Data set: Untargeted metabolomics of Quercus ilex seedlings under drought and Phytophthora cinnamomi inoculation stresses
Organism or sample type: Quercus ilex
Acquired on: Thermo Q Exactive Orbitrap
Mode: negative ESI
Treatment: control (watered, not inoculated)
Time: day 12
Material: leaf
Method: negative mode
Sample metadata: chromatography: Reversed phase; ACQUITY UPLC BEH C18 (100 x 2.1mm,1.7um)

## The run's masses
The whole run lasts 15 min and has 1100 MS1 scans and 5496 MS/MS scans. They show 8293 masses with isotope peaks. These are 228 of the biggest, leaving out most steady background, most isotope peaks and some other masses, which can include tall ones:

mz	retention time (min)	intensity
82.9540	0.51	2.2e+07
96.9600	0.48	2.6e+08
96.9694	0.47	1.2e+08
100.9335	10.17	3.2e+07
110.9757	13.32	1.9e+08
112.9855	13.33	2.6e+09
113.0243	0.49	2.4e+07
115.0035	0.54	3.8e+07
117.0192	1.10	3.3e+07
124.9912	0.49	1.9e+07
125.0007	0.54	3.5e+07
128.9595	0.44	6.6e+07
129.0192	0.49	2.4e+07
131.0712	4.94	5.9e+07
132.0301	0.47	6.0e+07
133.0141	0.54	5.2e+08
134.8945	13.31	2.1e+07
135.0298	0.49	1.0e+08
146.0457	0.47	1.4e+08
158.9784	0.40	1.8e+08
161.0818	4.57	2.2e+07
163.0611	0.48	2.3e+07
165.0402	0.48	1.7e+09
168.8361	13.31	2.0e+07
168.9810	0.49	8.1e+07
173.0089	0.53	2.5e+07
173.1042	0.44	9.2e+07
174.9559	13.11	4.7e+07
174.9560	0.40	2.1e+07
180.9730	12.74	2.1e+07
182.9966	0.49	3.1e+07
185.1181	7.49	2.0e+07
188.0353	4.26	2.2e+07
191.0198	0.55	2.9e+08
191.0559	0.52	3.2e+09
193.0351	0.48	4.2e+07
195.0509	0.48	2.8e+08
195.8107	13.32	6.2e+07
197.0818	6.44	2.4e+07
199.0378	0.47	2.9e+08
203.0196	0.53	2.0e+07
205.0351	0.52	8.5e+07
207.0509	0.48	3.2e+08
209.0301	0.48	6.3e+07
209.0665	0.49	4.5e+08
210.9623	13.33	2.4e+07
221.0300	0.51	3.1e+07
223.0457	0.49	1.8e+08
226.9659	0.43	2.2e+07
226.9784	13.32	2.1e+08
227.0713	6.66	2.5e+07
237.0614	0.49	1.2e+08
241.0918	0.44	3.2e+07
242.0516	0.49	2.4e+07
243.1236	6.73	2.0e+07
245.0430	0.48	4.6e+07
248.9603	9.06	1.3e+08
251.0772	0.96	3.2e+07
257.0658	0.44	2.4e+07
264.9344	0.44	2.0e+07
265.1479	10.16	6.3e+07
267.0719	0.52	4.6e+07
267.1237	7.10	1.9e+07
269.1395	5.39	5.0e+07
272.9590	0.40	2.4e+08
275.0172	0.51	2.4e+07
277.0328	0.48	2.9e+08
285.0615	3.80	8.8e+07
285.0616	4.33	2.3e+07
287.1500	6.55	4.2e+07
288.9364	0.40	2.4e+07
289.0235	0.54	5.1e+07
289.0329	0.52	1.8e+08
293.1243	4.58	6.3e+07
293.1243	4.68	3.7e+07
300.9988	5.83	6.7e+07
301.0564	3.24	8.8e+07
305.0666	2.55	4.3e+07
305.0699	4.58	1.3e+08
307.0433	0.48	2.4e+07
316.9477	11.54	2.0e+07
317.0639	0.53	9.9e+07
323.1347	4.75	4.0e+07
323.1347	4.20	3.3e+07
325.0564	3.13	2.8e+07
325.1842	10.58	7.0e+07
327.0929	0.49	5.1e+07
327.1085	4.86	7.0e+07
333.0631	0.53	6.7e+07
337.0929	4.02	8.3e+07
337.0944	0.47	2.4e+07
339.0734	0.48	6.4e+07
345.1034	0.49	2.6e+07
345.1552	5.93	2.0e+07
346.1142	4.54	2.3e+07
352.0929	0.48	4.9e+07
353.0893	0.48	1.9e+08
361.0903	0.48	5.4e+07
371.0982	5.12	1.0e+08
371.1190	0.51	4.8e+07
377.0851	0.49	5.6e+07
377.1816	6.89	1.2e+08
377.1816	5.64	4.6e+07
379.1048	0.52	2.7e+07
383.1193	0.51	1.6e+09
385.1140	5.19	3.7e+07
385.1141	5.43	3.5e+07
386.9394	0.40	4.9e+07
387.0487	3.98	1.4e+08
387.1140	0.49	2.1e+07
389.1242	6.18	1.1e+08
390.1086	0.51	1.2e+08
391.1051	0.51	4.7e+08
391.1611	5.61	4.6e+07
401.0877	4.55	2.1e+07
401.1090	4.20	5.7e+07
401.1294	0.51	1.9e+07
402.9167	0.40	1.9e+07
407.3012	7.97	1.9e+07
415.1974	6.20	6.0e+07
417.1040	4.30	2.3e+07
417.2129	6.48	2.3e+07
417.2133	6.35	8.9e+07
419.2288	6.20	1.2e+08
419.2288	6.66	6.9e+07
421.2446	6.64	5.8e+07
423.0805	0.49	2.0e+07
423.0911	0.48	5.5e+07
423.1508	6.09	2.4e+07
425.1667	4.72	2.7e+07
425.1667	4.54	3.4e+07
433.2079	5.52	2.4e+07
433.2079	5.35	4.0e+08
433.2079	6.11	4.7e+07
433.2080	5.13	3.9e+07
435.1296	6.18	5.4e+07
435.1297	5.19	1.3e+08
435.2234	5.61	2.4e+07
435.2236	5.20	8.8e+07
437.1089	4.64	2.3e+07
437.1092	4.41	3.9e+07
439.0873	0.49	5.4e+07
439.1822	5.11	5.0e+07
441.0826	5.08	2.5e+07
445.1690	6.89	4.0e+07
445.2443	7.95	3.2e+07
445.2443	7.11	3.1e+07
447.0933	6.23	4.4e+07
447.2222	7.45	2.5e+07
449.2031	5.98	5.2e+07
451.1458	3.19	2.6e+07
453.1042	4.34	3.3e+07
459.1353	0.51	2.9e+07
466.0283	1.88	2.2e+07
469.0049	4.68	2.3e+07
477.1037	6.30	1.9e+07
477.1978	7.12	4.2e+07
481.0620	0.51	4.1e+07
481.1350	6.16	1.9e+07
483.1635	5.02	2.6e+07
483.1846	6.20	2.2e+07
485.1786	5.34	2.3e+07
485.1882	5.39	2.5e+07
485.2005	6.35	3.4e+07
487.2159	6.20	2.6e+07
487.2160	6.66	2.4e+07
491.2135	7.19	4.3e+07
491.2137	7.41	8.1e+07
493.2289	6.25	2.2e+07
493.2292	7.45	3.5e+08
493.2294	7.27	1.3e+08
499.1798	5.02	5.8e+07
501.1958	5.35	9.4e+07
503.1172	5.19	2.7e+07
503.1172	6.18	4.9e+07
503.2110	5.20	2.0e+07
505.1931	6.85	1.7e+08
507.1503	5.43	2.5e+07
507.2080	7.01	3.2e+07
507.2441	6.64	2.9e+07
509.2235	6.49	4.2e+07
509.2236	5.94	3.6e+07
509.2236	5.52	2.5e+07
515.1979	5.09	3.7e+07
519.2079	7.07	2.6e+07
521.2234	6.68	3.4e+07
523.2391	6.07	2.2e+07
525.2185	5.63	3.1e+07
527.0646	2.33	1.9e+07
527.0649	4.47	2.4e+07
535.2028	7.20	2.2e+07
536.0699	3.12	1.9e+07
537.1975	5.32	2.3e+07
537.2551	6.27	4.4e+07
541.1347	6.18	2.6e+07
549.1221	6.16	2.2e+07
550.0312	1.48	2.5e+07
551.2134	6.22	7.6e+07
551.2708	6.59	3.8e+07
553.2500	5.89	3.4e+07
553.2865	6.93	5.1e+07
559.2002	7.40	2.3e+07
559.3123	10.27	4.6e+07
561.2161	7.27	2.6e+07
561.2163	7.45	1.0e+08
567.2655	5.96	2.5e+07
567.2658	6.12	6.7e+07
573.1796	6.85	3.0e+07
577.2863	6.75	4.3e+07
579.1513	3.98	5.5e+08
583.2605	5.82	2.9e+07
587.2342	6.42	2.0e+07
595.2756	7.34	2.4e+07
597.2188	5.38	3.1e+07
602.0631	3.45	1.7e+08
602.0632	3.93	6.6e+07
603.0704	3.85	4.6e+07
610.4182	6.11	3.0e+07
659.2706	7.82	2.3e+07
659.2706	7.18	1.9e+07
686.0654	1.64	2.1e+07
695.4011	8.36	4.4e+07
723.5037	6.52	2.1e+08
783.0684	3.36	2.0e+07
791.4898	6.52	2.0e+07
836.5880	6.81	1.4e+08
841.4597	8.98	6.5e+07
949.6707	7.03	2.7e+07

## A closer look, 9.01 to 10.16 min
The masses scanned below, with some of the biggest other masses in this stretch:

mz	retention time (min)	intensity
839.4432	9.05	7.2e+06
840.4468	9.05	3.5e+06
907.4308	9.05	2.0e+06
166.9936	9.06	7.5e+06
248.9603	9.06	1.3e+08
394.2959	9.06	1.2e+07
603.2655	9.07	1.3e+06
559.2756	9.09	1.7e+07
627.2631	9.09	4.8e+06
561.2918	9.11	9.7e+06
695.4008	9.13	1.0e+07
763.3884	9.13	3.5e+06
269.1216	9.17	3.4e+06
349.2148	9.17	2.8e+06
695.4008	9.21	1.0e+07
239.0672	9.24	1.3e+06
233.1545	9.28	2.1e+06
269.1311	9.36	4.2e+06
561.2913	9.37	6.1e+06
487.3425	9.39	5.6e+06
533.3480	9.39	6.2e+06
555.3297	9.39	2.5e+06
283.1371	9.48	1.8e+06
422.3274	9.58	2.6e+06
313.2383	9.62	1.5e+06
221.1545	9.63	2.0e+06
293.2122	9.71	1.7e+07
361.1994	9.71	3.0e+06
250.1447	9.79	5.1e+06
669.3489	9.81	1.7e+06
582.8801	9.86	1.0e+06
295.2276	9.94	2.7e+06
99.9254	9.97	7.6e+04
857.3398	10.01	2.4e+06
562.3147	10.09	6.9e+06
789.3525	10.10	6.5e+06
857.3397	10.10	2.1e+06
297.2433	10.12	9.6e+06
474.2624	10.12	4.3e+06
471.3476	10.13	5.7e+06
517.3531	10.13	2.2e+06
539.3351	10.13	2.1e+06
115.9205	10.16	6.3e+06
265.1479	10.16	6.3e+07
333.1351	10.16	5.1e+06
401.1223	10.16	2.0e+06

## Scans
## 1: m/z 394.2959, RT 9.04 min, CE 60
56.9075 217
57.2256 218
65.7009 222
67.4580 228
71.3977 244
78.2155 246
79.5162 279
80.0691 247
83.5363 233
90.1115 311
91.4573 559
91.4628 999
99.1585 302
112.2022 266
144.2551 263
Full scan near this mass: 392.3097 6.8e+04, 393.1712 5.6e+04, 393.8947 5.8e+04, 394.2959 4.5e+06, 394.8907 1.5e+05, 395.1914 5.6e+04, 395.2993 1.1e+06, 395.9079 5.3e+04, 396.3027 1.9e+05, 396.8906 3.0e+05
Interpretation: Ion formula probably C23H40NO4-. Some main peaks are unassigned, so the spectrum may be mixed.

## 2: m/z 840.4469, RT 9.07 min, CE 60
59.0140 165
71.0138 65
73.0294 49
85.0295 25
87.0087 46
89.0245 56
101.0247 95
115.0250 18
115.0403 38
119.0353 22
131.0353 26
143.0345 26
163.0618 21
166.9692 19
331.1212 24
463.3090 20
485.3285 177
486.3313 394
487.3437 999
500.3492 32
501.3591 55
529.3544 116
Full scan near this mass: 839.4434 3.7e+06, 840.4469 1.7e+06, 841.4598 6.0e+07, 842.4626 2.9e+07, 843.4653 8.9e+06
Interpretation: Ion C43H67O16-, likely [M+HCOO]- of C42H66O14; structure open. The selected precursor is its M+1 isotope peak. Confidence 0.88.

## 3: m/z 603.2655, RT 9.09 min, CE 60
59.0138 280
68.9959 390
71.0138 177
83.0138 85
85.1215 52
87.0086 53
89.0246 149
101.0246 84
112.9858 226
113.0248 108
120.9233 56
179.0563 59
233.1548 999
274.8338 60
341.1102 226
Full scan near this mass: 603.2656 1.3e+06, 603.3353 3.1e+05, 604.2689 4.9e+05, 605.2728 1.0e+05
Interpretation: Ion formula C28H43O14-; adduct and structure open. Confidence 0.96.
Peaks:
- 341.1102 C12H21O11-
- 233.1548 C15H21O2-
- 179.0563 C6H11O6-
- 113.0248 C5H5O3-
- 101.0246 C4H5O3-
- 89.0246 C3H5O3-
- 87.0086 C3H3O3-
- 83.0138 C4H3O2-
- 71.0138 C3H3O2-
- 59.0138 C2H3O2-

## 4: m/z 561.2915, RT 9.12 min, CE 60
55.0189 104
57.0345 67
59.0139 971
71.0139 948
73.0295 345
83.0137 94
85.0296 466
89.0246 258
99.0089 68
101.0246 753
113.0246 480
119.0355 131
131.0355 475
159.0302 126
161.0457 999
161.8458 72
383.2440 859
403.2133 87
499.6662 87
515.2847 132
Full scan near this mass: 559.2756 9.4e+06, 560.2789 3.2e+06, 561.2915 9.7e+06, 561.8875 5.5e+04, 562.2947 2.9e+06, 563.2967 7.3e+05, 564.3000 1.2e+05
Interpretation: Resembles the [M+HCOO]- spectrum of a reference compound (CC1(C)C2CCC(COC3OC(COC4OCC(O)(CO)C4O)C(O)C(O)C3O)C1C2, m/z 493.2291); the precursor differs by +C5H8. So [M+HCOO]- of C26H44O10. The formula is firmer than the structure.
Peaks:
- 383.2440 C21H35O6-
- 161.0457 C6H9O5-
- 159.0302 C6H7O5-
- 131.0355 C5H7O4-
- 119.0355 C4H7O4-
- 113.0246 C5H5O3-
- 101.0246 C4H5O3-
- 99.0089 C4H3O3-
- 89.0246 C3H5O3-
- 85.0296 C4H5O2-
- 83.0137 C4H3O2-
- 73.0295 C3H5O2-
- 71.0139 C3H3O2-
- 59.0139 C2H3O2-
- 57.0345 C3H5O-
- 55.0189 C3H3O-

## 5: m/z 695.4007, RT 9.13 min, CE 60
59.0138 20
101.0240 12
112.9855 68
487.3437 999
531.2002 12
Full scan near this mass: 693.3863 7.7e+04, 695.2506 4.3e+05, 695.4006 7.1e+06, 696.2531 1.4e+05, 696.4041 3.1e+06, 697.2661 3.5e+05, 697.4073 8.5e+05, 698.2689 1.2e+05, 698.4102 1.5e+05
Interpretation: Ion C37H59O12-, likely [M+HCOO]- of C36H58O10; structure open. Confidence 0.98.
Candidates for C36H58O10 [M+HCOO]-, with the chance of each:
- Pedunculoside, CC1CCC2(C(=O)OC3OC(CO)C(O)C(O)C3O)CCC3(C)C(=CCC4C5(C)CCC(O)C(C)(CO)C5CCC43C)C2C1(C)O (19%)
- Rosamultin, CC1CCC2(C(=O)OC3OC(CO)C(O)C(O)C3O)CCC3(C)C(=CCC4C5(C)CC(O)C(O)C(C)(C)C5CCC43C)C2C1(C)O (9%)
- something else (72%)
Peaks:
- 487.3437 C30H47O5-

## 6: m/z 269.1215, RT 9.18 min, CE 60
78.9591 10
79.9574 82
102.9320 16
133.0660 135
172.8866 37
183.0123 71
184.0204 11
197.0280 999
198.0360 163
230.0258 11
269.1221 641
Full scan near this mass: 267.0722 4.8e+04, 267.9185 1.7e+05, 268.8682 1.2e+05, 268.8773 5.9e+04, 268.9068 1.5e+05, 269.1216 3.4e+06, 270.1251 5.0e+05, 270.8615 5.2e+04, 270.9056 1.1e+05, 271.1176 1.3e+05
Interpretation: Ion C14H21O3S-, likely [M-H]- of C14H22O3S; structure open. Confidence 1.00. Likely class: Benzene and substituted derivatives.
Candidates for C14H22O3S [M-H]-, with the chance of each:
- 4-(2,4,4-trimethylpentan-2-yl)benzenesulfonic acid, CC(C)(C)CC(C)(C)c1ccc(S(=O)(=O)O)cc1 (19%)
- 4-(2-methylheptan-2-yl)benzenesulfonic acid, CCCCCC(C)(C)c1ccc(S(=O)(=O)O)cc1 (13%)
- something else (68%)
Peaks:
- 269.1221 precursor
- 198.0360 C9H10O3S-•
- 197.0280 C9H9O3S- (C5H12 lost)
- 183.0123 C8H7O3S- (C6H14 lost)
- 133.0660 C9H9O-

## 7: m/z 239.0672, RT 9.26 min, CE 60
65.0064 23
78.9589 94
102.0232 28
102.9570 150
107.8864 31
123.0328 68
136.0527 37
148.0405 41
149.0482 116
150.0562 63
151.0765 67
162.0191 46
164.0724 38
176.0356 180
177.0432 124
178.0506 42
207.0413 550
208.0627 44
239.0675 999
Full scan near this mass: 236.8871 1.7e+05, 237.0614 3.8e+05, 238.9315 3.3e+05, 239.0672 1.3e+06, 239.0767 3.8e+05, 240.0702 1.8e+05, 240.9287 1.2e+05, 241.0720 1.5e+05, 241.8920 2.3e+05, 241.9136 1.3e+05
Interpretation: Ion C10H11N2O5-, likely [M-H]- of C10H12N2O5; structure open. Confidence 0.99.
Candidates for C10H12N2O5 [M-H]-, with the chance of each:
- Dinoterb, CC(C)(C)c1cc([N+](=O)[O-])cc([N+](=O)[O-])c1O (22%)
- 4-tert-butyl-2,6-dinitrophenol, CC(C)(C)c1cc([N+](=O)[O-])c(O)c([N+](=O)[O-])c1 (4%)
- something else (74%)
Peaks:
- 239.0675 precursor
- 207.0413 C9H7N2O4- (CH4O lost)
- 178.0506 C9H8NO3- (CH3NO2 lost)
- 177.0432 C9H7NO3-•
- 176.0356 C9H6NO3- (CH5NO2 lost)
- 164.0724 C9H10NO2- (CHNO3 lost)
- 151.0765 C9H11O2- (CN2O3 lost)
- 150.0562 C8H8NO2- (C2H3NO3 lost)
- 149.0482 C8H7NO2-•
- 148.0405 C8H6NO2- (C2H5NO3 lost)
- 123.0328 C6H5NO2-•

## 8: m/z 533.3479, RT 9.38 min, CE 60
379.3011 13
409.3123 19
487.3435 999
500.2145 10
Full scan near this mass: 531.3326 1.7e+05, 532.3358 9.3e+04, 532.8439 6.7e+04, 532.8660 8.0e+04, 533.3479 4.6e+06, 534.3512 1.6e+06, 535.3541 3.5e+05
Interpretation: Ion formula C31H49O7-; adduct and structure open. Confidence 1.00. Likely class: Prenol lipids.
Peaks:
- 487.3435 C30H47O5- (CH2O2 lost)

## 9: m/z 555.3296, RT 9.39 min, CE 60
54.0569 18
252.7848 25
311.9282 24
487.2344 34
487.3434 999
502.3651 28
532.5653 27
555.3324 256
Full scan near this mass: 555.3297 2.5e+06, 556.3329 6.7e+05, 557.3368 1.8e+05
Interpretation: Comes out with scan 8, and together they fit one molecule, C30H48O5, as [M+HCOO]- there and [M-H+HCOONa]- here. So this ion is probably C31H48NaO7-.
Peaks:
- 555.3324 precursor
- 487.3434 C30H47O5- (CHNaO2 lost)

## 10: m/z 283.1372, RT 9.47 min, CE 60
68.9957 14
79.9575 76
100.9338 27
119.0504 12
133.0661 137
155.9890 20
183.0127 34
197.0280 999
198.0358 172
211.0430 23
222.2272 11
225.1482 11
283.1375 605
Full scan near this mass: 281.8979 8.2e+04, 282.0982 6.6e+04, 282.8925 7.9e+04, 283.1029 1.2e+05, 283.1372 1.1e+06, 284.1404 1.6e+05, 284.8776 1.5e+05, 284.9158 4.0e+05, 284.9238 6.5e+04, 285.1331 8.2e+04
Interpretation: Ion C15H23O3S-, likely [M-H]- of C15H24O3S; structure open. Confidence 1.00. Likely class: Benzene and substituted derivatives.
Candidates for C15H24O3S [M-H]-, with the chance of each:
- CCCCCCC(C)(C)c1ccc(S(=O)(=O)O)cc1 (in silico) (17%)
- something else (83%)
Peaks:
- 283.1375 precursor
- 198.0358 C9H10O3S-•
- 197.0280 C9H9O3S- (C6H14 lost)
- 133.0661 C9H9O-

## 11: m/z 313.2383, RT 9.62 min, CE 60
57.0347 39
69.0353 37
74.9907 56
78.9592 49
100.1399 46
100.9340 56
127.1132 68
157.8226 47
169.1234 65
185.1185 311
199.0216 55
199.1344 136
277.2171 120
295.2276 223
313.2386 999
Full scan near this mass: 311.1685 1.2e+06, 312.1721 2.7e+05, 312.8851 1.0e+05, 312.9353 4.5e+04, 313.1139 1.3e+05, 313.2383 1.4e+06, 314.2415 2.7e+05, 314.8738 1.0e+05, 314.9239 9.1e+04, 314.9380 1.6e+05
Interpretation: Ion C18H33O4-, likely [M-H]- of C18H34O4; structure open. Confidence 0.98.
Candidates for C18H34O4 [M-H]-, with the chance of each:
- CCCCCCC1OC1C(O)CCCCCCCCC(=O)O (in silico) (9%)
- something else (91%)
Peaks:
- 313.2386 precursor
- 295.2276 C18H31O3- (H2O lost)
- 277.2171 C18H29O2- (2 H2O lost)
- 199.1344 C11H19O3-
- 185.1185 C10H17O3-
- 169.1234 C10H17O2-
- 127.1132 C8H15O-
- 69.0353 C4H5O-
- 57.0347 C3H5O-

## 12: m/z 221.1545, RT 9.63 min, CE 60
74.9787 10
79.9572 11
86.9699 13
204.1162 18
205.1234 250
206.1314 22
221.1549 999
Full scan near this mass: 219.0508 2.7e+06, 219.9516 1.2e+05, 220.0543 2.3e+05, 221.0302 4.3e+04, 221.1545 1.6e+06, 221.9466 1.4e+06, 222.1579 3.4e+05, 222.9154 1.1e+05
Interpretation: Ion C14H21O2-, likely [M-H]- of C14H22O2; structure open. Confidence 0.96.
Candidates for C14H22O2 [M-H]-, with the chance of each:
- 2,5-Di-tert-butylhydroquinone, CC(C)(C)c1cc(O)c(C(C)(C)C)cc1O (21%)
- 2,6-Di-tert-butylhydroquinone, CC(C)(C)c1cc(O)cc(C(C)(C)C)c1O (9%)
- something else (70%)
Peaks:
- 221.1549 precursor
- 205.1234 C13H17O2- (CH4 lost)

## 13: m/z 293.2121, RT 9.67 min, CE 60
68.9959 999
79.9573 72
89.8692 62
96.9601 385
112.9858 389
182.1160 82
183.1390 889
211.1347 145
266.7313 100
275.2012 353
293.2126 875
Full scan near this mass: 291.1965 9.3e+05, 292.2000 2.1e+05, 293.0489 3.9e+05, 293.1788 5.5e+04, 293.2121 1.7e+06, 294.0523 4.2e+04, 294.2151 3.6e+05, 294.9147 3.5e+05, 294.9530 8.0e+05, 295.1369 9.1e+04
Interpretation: Ion C18H29O3-, likely [M-H]- of C18H30O3; structure open.

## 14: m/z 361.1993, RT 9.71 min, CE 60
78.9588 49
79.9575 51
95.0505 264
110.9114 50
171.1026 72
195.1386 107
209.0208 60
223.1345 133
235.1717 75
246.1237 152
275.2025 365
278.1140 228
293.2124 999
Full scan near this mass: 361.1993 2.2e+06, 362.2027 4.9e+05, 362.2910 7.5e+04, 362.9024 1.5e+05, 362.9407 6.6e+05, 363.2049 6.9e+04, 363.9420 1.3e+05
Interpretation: Comes out with scan 13, and together they fit one molecule, C18H30O3, as [M-H]- there and [M-H+HCOONa]- here. That would make the ion C19H30NaO5-.
Peaks:
- 293.2124 C18H29O3- (CHNaO2 lost)
- 278.1140 C13H19NaO5-•
- 275.2025 C18H27O2- (CH3NaO3 lost)
- 246.1237 C13H19NaO3-•
- 223.1345 C13H19O3-
- 195.1386 C12H19O2-
- 171.1026 C9H15O3-
- 95.0505 C6H7O-

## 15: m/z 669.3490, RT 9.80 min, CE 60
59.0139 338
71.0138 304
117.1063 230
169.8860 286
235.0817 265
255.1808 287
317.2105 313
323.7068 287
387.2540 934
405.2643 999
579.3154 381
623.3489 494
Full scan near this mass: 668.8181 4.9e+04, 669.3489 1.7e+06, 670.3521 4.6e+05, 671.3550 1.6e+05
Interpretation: Ion formula probably C34H53O13-. Confidence 0.76.
Peaks:
- 405.2643 C24H37O5-
- 387.2540 C24H35O4-
- 235.0817 C9H15O7-
- 71.0138 C3H3O2-
- 59.0139 C2H3O2-

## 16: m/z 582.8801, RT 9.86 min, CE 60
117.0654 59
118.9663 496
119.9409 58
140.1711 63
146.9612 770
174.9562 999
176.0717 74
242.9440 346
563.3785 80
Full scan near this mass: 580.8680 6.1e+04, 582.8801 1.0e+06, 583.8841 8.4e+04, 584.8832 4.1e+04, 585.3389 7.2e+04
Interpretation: Reads as inorganic or metal-containing ion. Confidence 0.80.

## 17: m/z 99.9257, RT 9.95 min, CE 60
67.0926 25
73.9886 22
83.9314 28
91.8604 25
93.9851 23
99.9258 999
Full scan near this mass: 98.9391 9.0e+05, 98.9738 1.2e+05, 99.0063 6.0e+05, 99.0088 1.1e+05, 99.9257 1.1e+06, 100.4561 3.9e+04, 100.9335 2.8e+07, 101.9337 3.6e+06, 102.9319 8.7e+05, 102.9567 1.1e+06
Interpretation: Reads as inorganic or metal-containing ion. Confidence 0.65.

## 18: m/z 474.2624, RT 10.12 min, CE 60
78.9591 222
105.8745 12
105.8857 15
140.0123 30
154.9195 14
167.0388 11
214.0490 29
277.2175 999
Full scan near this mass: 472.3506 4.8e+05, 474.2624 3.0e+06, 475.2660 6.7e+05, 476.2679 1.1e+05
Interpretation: Lipid: LPE 18:3 (C23H42NO7P, [M-H]-). The chain is known only by its carbons and double bonds.
Peaks:
- 277.2175 C18H29O2-
- 78.9591 O3P-

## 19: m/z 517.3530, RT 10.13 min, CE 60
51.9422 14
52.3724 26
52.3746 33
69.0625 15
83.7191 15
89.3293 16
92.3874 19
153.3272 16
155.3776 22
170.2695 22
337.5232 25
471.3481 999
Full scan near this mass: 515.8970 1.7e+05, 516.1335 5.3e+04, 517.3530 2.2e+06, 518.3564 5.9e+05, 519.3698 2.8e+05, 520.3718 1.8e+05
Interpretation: Ion formula C31H49O6-; adduct and structure open. Confidence 1.00. Likely class: Prenol lipids.
Peaks:
- 471.3481 C30H47O4- (CH2O2 lost)

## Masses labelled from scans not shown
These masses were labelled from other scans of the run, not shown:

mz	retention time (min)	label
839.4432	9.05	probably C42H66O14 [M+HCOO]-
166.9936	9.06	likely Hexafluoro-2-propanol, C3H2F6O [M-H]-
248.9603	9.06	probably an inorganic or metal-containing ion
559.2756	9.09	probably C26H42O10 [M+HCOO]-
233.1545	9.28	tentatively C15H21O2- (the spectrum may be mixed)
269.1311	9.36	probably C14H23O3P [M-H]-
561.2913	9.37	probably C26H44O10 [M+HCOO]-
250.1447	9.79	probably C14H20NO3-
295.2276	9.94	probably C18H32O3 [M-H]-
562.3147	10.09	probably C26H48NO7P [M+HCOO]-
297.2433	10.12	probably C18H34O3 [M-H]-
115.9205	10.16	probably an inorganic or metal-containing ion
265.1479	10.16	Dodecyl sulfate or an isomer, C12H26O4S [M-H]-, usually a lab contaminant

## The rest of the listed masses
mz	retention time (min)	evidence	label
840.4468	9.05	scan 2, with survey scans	probably an isotope peak of 839.4432
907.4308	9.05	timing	probably [M+HCOO+HCOONa]- of the molecule that gives 839.4432 (C42H66O14)
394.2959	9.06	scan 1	tentatively C23H40NO4- (the spectrum may be mixed)
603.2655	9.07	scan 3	C28H43O14-
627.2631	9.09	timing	probably [M+HCOO+HCOONa]- of the molecule that gives 559.2756 (C26H42O10)
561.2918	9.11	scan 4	probably C26H44O10 [M+HCOO]-
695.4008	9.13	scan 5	probably C36H58O10 [M+HCOO]-
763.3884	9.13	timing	probably [M+HCOO+HCOONa]- of the molecule that gives 695.4008 (C36H58O10)
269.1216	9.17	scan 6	probably C14H22O3S [M-H]-
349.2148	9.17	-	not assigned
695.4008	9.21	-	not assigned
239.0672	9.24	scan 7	probably C10H12N2O5 [M-H]-
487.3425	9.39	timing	probably [M-H]- of the molecule that gives 533.3480 (C30H48O5)
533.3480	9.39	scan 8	C31H49O7-, which with 487.3425 and 555.3297 fits [M+HCOO]- of C30H48O5
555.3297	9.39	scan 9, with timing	probably [M-H+HCOONa]- of the molecule that gives 533.3480 (C30H48O5)
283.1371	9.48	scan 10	probably C15H24O3S [M-H]-
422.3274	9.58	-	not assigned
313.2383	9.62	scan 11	probably C18H34O4 [M-H]-
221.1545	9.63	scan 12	probably C14H22O2 [M-H]-
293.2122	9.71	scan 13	probably C18H30O3 [M-H]-
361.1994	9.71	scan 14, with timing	probably [M-H+HCOONa]- of the molecule that gives 293.2122 (C18H30O3)
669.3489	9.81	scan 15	tentatively C34H53O13-
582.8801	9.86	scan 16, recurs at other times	probably an inorganic or metal-containing ion (perhaps background, or a peak's tail)
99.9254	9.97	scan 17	probably an inorganic or metal-containing ion
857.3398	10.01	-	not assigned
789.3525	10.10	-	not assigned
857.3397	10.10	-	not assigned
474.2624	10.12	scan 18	LPE 18:3, C23H42NO7P [M-H]-
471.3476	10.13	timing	probably [M-H]- of the molecule that gives 517.3531 (C30H48O4)
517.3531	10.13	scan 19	C31H49O6-, which with 471.3476 and 539.3351 fits [M+HCOO]- of C30H48O4
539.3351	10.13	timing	probably [M-H+HCOONa]- of the molecule that gives 517.3531 (C30H48O4)
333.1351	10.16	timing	probably [M-H+HCOONa]- of the molecule that gives 265.1479 (Dodecyl sulfate or an isomer), usually a lab contaminant
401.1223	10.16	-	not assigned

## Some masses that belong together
- At 9.05 min, 2 masses probably come from one molecule, C42H66O14: 839.4432 [M+HCOO]- and 907.4308 [M+HCOO+HCOONa]-.
- At 9.09 min, 2 masses probably come from one molecule, C26H42O10: 559.2756 [M+HCOO]- and 627.2631 [M+HCOO+HCOONa]-.
- At 9.13 min, 2 masses probably come from one molecule, C36H58O10: 695.4008 [M+HCOO]- and 763.3884 [M+HCOO+HCOONa]-.
- At 9.39 min, 3 masses probably come from one molecule, C30H48O5: 533.3480 [M+HCOO]-, 487.3425 [M-H]- and 555.3297 [M-H+HCOONa]-.
- At 9.71 min, 2 masses probably come from one molecule, C18H30O3: 293.2122 [M-H]- and 361.1994 [M-H+HCOONa]-.
- At 10.13 min, 3 masses probably come from one molecule, C30H48O4: 517.3531 [M+HCOO]-, 471.3476 [M-H]- and 539.3351 [M-H+HCOONa]-.
- At 10.16 min, 2 masses probably come from one molecule, Dodecyl sulfate or an isomer (C12H26O4S), usually a lab contaminant: 265.1479 [M-H]- and 333.1351 [M-H+HCOONa]-.